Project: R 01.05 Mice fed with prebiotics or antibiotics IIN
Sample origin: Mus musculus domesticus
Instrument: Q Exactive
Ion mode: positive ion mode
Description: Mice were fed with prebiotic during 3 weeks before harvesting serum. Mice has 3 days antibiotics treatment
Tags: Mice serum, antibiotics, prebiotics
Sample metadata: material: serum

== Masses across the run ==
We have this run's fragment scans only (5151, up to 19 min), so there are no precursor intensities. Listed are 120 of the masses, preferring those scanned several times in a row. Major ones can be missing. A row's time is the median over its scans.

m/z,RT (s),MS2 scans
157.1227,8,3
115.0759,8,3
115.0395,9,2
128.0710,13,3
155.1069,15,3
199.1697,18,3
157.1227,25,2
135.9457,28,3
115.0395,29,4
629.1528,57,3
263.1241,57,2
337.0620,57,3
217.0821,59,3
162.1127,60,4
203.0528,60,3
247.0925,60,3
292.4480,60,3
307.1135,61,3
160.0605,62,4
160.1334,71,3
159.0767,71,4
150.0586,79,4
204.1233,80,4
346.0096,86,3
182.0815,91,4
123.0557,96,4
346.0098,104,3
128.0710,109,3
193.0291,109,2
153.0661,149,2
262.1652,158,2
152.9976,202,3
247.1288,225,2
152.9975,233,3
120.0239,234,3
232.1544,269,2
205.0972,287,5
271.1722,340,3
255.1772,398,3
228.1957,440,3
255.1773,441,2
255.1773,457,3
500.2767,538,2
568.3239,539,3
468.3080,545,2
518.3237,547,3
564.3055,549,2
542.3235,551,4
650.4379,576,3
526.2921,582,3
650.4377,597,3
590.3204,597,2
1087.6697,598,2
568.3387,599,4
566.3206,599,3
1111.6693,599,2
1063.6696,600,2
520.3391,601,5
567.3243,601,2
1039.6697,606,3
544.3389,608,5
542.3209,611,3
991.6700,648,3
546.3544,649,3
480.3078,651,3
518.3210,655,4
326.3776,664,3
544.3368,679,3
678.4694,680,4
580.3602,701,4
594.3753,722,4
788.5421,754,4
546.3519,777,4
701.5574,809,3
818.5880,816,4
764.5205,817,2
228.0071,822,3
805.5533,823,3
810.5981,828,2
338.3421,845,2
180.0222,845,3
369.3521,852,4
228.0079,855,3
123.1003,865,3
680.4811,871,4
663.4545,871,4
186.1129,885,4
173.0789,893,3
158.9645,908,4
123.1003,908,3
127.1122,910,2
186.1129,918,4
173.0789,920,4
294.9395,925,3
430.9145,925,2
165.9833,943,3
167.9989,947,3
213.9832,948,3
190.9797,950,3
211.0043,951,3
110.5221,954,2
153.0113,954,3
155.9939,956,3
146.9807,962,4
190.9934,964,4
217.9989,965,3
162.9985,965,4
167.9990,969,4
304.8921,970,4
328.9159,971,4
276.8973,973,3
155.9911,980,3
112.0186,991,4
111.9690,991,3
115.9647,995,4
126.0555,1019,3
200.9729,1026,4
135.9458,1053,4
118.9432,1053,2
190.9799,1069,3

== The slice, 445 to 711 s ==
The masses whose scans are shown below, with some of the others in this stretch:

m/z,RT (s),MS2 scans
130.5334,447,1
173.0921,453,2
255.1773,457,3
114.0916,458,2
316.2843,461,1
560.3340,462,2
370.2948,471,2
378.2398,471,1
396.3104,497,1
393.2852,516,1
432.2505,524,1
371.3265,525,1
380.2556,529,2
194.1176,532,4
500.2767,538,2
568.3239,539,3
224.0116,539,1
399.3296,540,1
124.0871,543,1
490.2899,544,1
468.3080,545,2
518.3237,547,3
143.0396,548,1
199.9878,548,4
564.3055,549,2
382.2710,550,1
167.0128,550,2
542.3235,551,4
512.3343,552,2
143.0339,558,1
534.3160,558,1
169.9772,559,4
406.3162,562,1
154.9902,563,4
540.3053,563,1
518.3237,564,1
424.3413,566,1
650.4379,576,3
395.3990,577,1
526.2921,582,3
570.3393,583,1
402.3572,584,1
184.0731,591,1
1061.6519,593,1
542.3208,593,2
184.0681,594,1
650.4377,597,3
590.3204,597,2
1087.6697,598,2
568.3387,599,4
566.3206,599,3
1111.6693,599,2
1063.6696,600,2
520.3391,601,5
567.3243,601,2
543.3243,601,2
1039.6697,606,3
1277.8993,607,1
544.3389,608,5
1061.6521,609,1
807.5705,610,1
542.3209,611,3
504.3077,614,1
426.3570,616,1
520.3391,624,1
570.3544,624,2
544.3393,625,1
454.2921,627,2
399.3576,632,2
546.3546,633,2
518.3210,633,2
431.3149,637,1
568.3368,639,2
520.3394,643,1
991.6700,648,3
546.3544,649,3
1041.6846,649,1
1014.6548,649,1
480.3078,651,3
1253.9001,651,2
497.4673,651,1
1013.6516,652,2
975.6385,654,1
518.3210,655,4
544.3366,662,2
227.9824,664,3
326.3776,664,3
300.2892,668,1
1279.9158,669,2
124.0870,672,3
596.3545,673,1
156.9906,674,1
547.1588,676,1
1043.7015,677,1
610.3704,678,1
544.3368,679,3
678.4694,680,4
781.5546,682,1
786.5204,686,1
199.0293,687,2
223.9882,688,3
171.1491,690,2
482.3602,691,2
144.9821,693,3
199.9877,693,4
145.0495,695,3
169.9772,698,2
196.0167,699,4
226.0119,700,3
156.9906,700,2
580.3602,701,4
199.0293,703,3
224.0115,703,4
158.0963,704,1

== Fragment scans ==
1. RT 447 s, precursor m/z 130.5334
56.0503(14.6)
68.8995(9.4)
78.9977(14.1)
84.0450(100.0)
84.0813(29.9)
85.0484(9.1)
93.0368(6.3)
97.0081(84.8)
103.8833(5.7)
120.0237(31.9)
Unknown.

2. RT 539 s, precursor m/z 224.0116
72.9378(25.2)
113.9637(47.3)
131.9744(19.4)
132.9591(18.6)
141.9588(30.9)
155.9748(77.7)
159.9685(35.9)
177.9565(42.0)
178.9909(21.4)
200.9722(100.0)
Likely inorganic or metal-containing ion.

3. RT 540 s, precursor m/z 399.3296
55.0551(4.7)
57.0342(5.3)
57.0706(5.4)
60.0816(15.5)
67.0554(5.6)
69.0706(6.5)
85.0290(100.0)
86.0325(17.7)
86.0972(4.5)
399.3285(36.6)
Ion formula C23H44NO4+; adduct and structure open. Likely class: Fatty Acyls. What was isolated is the M+1 isotope of that ion.

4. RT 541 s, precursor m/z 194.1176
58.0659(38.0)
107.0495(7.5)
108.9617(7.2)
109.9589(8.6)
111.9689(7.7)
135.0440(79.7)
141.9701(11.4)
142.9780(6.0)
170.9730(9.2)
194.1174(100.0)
Ion formula probably C11H16NO2+. This spectrum alone may not be enough to confirm it.
Ranked candidates: 4-[2-(methylamino)propyl]benzoic acid, CNC(C)Cc1ccc(C(=O)O)cc1 as [M+H]+ 0.04; 3,4-Methylenedioxy-N-methylamphetamine (MDMA), CNC(C)Cc1ccc2c(c1)OCO2 as [M+H]+ 0.04; (4-carboxyphenyl)methyl-trimethylazanium, C[N+](C)(C)Cc1ccc(C(=O)O)cc1 as [M]+ 0.04; other 0.88
Peak assignments: 58.0659 C3H8N+ loss of C8H8O2; 107.0495 C7H7O+ loss of C4H9NO; 135.0440 C8H7O2+ loss of C3H9N; 194.1174 precursor

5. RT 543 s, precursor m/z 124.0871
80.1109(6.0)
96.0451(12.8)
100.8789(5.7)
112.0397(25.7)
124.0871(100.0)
Ion formula probably C6H10N3+.

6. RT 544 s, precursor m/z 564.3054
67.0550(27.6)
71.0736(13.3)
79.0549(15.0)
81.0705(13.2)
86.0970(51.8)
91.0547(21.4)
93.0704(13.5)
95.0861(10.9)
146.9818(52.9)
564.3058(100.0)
Tentatively the lipid LPC 20:5 (C28H48NO7P, [M+Na]+).
Peak assignments: 67.0550 C5H7+; 79.0549 C6H7+; 81.0705 C6H9+; 86.0970 C5H12N+; 91.0547 C7H7+; 93.0704 C7H9+; 95.0861 C7H11+; 146.9818 C2H5NaO4P+; 564.3058 precursor

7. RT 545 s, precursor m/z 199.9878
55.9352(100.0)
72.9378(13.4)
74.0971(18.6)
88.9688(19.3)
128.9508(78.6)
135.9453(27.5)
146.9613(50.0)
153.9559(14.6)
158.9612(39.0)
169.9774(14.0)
Likely inorganic or metal-containing ion.

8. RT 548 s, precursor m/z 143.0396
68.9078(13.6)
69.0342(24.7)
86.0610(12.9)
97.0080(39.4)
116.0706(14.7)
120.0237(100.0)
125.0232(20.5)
Unassigned.

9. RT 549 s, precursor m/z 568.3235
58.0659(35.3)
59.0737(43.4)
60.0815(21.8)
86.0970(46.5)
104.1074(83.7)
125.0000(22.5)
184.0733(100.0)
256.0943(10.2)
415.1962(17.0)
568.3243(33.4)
Tentatively the lipid PC 18:1;O2 (C26H50NO10P, [M+H]+).
Peak assignments: 58.0659 C3H8N+; 60.0815 C3H10N+; 86.0970 C5H12N+; 104.1074 C5H14NO+; 125.0000 C2H6O4P+; 184.0733 C5H15NO4P+; 256.0943 C8H19NO6P+; 568.3243 precursor

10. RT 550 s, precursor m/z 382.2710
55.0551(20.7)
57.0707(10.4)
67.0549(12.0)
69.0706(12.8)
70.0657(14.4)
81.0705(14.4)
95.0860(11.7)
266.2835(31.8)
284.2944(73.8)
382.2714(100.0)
Likely the lipid SPBP 18:0;O2 (C18H40NO5P, [M+H]+).
Peak assignments: 55.0551 C4H7+; 57.0707 C4H9+; 67.0549 C5H7+; 69.0706 C5H9+; 70.0657 C4H8N+; 81.0705 C6H9+; 95.0860 C7H11+; 284.2944 C18H38NO+ loss of H3PO4; 382.2714 precursor

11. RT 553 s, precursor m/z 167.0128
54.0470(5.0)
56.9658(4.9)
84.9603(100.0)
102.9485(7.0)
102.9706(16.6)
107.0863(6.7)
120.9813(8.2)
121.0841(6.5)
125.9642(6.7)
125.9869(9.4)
Likely inorganic or metal-containing ion.

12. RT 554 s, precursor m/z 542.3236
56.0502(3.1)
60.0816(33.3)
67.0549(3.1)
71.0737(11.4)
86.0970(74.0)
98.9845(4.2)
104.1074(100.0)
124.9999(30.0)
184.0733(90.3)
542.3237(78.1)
Comes out with scan 6, and together they fit one molecule, C28H48NO7P, as [M+Na]+ there and [M+H]+ here. lysophosphatidylcholine; LPC 20:5; C28H48NO7P; [M+H]+.
Peak assignments: 60.0816 C3H10N+; 86.0970 C5H12N+; 98.9845 H4O4P+; 104.1074 C5H14NO+; 124.9999 C2H6O4P+; 184.0733 C5H15NO4P+; 542.3237 precursor

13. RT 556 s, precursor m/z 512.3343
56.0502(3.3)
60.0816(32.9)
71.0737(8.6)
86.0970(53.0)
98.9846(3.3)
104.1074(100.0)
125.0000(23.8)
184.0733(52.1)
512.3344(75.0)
Tentatively the lipid LPC 16:0;O (C24H50NO8P, [M+H]+).
Peak assignments: 60.0816 C3H10N+; 86.0970 C5H12N+; 104.1074 C5H14NO+; 125.0000 C2H6O4P+; 184.0733 C5H15NO4P+; 512.3344 precursor

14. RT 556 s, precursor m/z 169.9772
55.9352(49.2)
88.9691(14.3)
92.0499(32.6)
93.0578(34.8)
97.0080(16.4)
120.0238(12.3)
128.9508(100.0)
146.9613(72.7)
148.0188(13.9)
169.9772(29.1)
Likely inorganic or metal-containing ion.

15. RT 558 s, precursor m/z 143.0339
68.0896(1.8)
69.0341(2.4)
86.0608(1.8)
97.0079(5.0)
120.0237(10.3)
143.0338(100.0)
Precursor loses C2H2O3 to 69.0341.

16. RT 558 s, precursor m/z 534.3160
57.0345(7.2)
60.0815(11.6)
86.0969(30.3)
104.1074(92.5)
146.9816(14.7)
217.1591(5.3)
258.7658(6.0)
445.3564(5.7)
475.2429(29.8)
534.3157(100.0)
Tentatively the lipid LPC 16:0;O (C24H50NO8P, [M+Na]+).
Peak assignments: 57.0345 C3H5O+; 60.0815 C3H10N+; 86.0969 C5H12N+; 104.1074 C5H14NO+; 146.9816 C2H5NaO4P+; 217.1591 C15H21O+; 475.2429 C21H41NaO8P+ loss of C3H9N; 534.3157 precursor

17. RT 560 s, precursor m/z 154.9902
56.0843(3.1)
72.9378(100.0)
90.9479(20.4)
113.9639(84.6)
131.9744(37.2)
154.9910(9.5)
Likely inorganic or metal-containing ion.

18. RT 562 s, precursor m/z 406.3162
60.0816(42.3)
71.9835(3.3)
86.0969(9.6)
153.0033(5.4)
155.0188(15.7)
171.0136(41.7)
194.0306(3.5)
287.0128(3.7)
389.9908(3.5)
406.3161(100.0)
Not annotated.

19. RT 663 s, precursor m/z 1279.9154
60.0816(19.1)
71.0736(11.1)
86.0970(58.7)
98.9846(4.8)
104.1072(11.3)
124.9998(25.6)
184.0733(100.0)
No confident match or formula.

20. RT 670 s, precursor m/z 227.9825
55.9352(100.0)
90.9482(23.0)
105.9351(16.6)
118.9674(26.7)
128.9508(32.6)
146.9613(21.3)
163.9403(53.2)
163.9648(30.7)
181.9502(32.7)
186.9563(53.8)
Likely inorganic or metal-containing ion.

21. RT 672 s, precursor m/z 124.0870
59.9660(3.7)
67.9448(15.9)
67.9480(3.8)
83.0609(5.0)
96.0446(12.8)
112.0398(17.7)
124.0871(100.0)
Ion formula probably C6H10N3+. A better scan would help confirm this.

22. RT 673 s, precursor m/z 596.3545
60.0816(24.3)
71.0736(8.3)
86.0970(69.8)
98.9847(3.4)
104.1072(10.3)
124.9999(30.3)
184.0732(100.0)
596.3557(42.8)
Likely the lipid PC 20:1;O2 (C28H54NO10P, [M+H]+).
Peak assignments: 60.0816 C3H10N+; 86.0970 C5H12N+; 104.1072 C5H14NO+; 124.9999 C2H6O4P+; 184.0732 C5H15NO4P+; 596.3557 precursor

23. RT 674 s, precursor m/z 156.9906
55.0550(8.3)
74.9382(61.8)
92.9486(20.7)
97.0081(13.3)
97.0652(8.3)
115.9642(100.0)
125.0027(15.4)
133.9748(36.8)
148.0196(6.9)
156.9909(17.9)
Likely inorganic or metal-containing ion.

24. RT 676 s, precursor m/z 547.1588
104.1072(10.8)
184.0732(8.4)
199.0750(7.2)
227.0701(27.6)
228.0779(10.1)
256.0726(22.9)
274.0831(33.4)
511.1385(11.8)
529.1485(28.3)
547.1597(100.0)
Possibly a dimer of the ion at 274.0831. Precursor loses 2 H2O to 511.1385. Formula candidates: C29H24N4NaO6+ 0.17.

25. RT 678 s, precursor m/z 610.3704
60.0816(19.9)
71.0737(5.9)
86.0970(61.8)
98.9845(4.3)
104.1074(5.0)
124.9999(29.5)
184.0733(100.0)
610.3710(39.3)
Tentatively the lipid PC 21:1;O2 (C29H56NO10P, [M+H]+).
Peak assignments: 60.0816 C3H10N+; 86.0970 C5H12N+; 98.9845 H4O4P+; 104.1074 C5H14NO+; 124.9999 C2H6O4P+; 184.0733 C5H15NO4P+; 610.3710 precursor

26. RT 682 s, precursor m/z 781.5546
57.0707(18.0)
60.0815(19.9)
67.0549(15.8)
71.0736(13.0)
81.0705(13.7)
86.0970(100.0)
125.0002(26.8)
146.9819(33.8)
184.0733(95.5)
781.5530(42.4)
Unknown.

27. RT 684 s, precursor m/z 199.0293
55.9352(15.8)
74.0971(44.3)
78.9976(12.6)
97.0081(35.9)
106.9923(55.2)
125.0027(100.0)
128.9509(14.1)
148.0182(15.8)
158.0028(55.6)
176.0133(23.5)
Not annotated.

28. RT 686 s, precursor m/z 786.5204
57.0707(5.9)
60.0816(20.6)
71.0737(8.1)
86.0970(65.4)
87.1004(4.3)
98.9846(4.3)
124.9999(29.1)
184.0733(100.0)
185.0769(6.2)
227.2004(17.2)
Not annotated.

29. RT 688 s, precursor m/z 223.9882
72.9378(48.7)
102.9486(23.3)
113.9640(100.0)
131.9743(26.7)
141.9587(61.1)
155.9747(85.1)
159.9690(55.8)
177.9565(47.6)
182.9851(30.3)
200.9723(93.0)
Likely inorganic or metal-containing ion.

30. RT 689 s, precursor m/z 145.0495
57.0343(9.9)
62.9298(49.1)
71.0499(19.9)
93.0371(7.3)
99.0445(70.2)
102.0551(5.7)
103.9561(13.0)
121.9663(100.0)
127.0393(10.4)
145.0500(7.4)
Ion formula C6H9O4+; adduct and structure open. Much of the strong signal is not assigned to this ion.

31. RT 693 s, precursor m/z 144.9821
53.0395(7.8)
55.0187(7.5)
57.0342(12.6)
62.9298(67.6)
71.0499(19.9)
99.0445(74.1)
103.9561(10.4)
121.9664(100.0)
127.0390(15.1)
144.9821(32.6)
Likely inorganic or metal-containing ion. A better scan would help confirm this.

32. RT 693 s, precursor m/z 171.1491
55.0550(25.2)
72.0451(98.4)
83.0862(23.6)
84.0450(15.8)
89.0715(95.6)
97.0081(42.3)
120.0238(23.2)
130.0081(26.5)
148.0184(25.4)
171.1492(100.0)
C9H19N2O+; most likely C9H18N2O as [M+H]+. No structure assigned.
Ranked candidates for C9H18N2O [M+H]+: 3-Cyclohexyl-1,1-dimethylurea, CN(C)C(=O)NC1CCCCC1 0.43; other 0.57
Peak assignments: 55.0550 C4H7+ loss of C5H12N2O; 72.0451 C3H6NO+ loss of C6H13N; 83.0862 C6H11+ loss of C3H8N2O; 84.0450 C4H6NO+ loss of C5H13N; 89.0715 C3H9N2O+ loss of C6H10; 171.1492 precursor

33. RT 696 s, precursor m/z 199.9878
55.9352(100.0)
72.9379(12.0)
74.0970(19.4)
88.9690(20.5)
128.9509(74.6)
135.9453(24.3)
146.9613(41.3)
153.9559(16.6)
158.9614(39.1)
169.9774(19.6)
Likely inorganic or metal-containing ion.

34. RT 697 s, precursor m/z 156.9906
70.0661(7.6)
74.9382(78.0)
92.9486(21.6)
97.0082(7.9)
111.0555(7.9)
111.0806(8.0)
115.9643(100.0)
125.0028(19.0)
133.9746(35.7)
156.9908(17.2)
Likely inorganic or metal-containing ion.

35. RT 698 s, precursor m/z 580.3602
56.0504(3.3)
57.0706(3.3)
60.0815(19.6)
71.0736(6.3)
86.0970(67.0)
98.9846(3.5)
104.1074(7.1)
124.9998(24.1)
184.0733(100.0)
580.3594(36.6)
C28H55NO9P+; most likely C28H54NO9P as [M+H]+. No structure assigned. Likely class: Glycerophospholipids.
Peak assignments: 60.0815 C3H10N+; 86.0970 C5H12N+; 104.1074 C5H14NO+; 124.9998 C2H6O4P+; 184.0733 C5H15NO4P+; 580.3594 precursor

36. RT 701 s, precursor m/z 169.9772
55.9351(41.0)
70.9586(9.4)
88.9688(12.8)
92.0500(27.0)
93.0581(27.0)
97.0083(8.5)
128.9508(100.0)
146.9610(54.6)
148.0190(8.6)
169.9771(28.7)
Likely inorganic or metal-containing ion.

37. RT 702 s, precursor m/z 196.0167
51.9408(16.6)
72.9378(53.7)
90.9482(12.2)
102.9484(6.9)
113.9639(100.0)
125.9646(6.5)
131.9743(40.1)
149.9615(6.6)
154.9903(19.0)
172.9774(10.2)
Likely inorganic or metal-containing ion.

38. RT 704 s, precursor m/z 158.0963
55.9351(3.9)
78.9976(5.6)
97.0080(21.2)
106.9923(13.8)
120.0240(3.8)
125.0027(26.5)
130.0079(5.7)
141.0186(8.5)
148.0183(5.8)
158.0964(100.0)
Unassigned.

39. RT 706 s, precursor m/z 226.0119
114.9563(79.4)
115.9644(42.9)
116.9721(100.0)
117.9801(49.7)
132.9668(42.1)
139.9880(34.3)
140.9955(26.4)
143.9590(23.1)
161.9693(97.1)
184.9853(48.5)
Likely inorganic or metal-containing ion.

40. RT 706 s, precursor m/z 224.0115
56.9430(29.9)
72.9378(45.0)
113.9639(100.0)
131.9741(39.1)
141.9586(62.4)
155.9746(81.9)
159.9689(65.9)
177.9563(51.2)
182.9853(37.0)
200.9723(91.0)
Likely inorganic or metal-containing ion.

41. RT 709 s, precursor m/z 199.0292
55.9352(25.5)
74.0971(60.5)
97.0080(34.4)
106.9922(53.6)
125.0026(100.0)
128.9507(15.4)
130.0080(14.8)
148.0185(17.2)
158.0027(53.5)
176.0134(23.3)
No confident match or formula.

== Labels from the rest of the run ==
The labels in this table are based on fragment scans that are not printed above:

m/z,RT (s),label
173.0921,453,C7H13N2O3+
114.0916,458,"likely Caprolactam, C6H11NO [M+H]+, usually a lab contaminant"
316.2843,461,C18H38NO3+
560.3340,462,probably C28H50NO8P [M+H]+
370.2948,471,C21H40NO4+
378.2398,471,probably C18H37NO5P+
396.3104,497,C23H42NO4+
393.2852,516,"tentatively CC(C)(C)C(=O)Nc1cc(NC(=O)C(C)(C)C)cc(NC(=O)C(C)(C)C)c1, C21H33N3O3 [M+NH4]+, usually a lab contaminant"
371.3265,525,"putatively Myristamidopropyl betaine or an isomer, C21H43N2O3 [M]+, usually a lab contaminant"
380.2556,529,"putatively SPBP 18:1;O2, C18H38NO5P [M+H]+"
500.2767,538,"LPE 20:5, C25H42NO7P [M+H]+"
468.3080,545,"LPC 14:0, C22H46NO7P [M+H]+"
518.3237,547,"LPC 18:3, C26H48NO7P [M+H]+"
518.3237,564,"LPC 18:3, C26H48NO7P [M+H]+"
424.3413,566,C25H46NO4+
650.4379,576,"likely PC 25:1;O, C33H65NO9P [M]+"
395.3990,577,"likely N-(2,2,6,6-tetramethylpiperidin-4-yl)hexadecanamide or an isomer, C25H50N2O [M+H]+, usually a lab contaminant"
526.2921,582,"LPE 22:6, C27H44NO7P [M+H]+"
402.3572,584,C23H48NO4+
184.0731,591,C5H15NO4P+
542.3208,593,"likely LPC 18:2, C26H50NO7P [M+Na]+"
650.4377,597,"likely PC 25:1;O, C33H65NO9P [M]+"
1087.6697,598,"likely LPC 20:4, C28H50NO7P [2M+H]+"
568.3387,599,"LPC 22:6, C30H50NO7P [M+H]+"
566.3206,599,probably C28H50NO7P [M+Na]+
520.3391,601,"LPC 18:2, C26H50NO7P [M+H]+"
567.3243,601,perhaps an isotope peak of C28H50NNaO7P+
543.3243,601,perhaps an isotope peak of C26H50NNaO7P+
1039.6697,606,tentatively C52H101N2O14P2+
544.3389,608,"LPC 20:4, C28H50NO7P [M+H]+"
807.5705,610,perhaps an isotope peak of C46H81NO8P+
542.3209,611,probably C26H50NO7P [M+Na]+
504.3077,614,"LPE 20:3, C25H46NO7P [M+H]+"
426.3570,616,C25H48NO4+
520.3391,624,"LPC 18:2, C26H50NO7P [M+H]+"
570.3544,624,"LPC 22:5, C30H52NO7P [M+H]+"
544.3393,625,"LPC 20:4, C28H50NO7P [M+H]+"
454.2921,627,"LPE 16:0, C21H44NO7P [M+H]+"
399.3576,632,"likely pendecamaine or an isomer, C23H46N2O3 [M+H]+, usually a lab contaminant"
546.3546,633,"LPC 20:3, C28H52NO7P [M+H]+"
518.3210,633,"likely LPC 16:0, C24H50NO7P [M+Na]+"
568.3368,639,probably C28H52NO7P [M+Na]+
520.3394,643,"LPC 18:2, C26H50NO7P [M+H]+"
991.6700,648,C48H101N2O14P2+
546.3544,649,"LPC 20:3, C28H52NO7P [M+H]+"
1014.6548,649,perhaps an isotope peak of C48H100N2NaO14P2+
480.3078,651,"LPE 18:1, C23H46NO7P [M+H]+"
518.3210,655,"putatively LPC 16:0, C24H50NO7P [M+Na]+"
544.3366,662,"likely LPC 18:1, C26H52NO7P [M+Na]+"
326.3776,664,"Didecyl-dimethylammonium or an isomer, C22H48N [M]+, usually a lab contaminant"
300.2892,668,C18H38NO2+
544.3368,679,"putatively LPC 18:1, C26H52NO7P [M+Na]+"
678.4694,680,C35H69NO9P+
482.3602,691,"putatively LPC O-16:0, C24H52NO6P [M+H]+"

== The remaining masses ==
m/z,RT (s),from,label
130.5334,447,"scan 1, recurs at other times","no label (perhaps background, or a peak's tail)"
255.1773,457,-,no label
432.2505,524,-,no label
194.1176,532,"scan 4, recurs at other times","tentatively C11H16NO2+ (perhaps background, or a peak's tail)"
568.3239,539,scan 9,"tentatively PC 18:1;O2, C26H50NO10P [M+H]+"
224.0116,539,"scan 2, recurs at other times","probably an inorganic or metal-containing ion (perhaps background, or a peak's tail)"
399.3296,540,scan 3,perhaps an isotope peak of C23H44NO4+
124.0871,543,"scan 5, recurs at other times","tentatively C6H10N3+ (perhaps background, or a peak's tail)"
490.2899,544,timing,probably [M+Na]+ of the molecule that gives 468.3080 (LPC 14:0)
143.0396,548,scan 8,no label
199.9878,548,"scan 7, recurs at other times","probably an inorganic or metal-containing ion (perhaps background, or a peak's tail)"
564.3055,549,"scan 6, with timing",probably [M+Na]+ of the molecule that gives 542.3235 (LPC 20:5)
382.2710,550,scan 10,"likely SPBP 18:0;O2, C18H40NO5P [M+H]+"
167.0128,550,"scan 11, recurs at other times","probably an inorganic or metal-containing ion (perhaps background, or a peak's tail)"
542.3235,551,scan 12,"LPC 20:5, C28H48NO7P [M+H]+"
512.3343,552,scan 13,"tentatively LPC 16:0;O, C24H50NO8P [M+H]+"
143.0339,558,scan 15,no label
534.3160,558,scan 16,"tentatively LPC 16:0;O, C24H50NO8P [M+Na]+"
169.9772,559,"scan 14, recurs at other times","probably an inorganic or metal-containing ion (perhaps background, or a peak's tail)"
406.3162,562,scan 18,no label
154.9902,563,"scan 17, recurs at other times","probably an inorganic or metal-containing ion (perhaps background, or a peak's tail)"
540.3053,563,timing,probably [M+Na]+ of the molecule that gives 518.3237 (LPC 18:3)
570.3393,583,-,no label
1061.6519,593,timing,probably [2M+Na]+ of the molecule that gives 542.3208 (likely LPC 18:2)
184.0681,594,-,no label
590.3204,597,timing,probably [M+Na]+ of the molecule that gives 568.3387 (LPC 22:6)
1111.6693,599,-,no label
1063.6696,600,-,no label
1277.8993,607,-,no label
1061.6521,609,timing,probably [2M+Na]+ of the molecule that gives 542.3209 (C26H50NO7P)
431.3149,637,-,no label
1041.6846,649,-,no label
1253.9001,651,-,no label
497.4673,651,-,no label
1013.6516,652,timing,probably [2M+Na]+ of the molecule that gives 518.3210 (putatively LPC 16:0)
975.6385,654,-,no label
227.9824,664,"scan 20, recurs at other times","probably an inorganic or metal-containing ion (perhaps background, or a peak's tail)"
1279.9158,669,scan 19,no label
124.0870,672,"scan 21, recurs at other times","tentatively C6H10N3+ (perhaps background, or a peak's tail)"
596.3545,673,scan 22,"likely PC 20:1;O2, C28H54NO10P [M+H]+"
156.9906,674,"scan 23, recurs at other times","probably an inorganic or metal-containing ion (perhaps background, or a peak's tail)"
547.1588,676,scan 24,no label
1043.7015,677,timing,probably [2M+H]+ of the molecule that gives 544.3368 (putatively LPC 18:1)
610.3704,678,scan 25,"tentatively PC 21:1;O2, C29H56NO10P [M+H]+"
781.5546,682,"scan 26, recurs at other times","no label (perhaps background, or a peak's tail)"
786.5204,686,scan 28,no label
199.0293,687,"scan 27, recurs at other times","no label (perhaps background, or a peak's tail)"
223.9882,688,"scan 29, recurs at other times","probably an inorganic or metal-containing ion (perhaps background, or a peak's tail)"
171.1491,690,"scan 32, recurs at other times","probably C9H18N2O [M+H]+ (perhaps background, or a peak's tail)"
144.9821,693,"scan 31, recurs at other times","probably an inorganic or metal-containing ion (perhaps background, or a peak's tail)"
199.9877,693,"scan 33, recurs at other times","probably an inorganic or metal-containing ion (perhaps background, or a peak's tail)"
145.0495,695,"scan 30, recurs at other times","probably C6H9O4+ (the spectrum may be mixed) (perhaps background, or a peak's tail)"
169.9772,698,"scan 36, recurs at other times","probably an inorganic or metal-containing ion (perhaps background, or a peak's tail)"
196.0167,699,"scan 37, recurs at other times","probably an inorganic or metal-containing ion (perhaps background, or a peak's tail)"
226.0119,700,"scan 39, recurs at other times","probably an inorganic or metal-containing ion (perhaps background, or a peak's tail)"
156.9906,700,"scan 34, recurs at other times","probably an inorganic or metal-containing ion (perhaps background, or a peak's tail)"
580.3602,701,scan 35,probably C28H54NO9P [M+H]+
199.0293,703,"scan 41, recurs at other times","no label (perhaps background, or a peak's tail)"
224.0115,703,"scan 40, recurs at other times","probably an inorganic or metal-containing ion (perhaps background, or a peak's tail)"
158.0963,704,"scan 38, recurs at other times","no label (perhaps background, or a peak's tail)"

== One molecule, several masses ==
- At 545 s, 2 masses probably come from one molecule, LPC 14:0 (C22H46NO7P): 468.3080 [M+H]+ and 490.2899 [M+Na]+.
- At 551 s, 2 masses probably come from one molecule, LPC 20:5 (C28H48NO7P): 542.3235 [M+H]+ and 564.3055 [M+Na]+.
- At 564 s, 2 masses probably come from one molecule, LPC 18:3 (C26H48NO7P): 518.3237 [M+H]+ and 540.3053 [M+Na]+.
- At 593 s, 2 masses probably come from one molecule, likely LPC 18:2 (C26H50NO7P): 542.3208 [M+Na]+ and 1061.6519 [2M+Na]+.
- At 599 s, 2 masses probably come from one molecule, LPC 22:6 (C30H50NO7P): 568.3387 [M+H]+ and 590.3204 [M+Na]+.
- At 611 s, 2 masses probably come from one molecule, C26H50NO7P: 542.3209 [M+Na]+ and 1061.6521 [2M+Na]+.
- At 655 s, 2 masses probably come from one molecule, putatively LPC 16:0 (C24H50NO7P): 518.3210 [M+Na]+ and 1013.6516 [2M+Na]+.
- At 679 s, 2 masses probably come from one molecule, putatively LPC 18:1 (C26H52NO7P): 544.3368 [M+Na]+ and 1043.7015 [2M+H]+.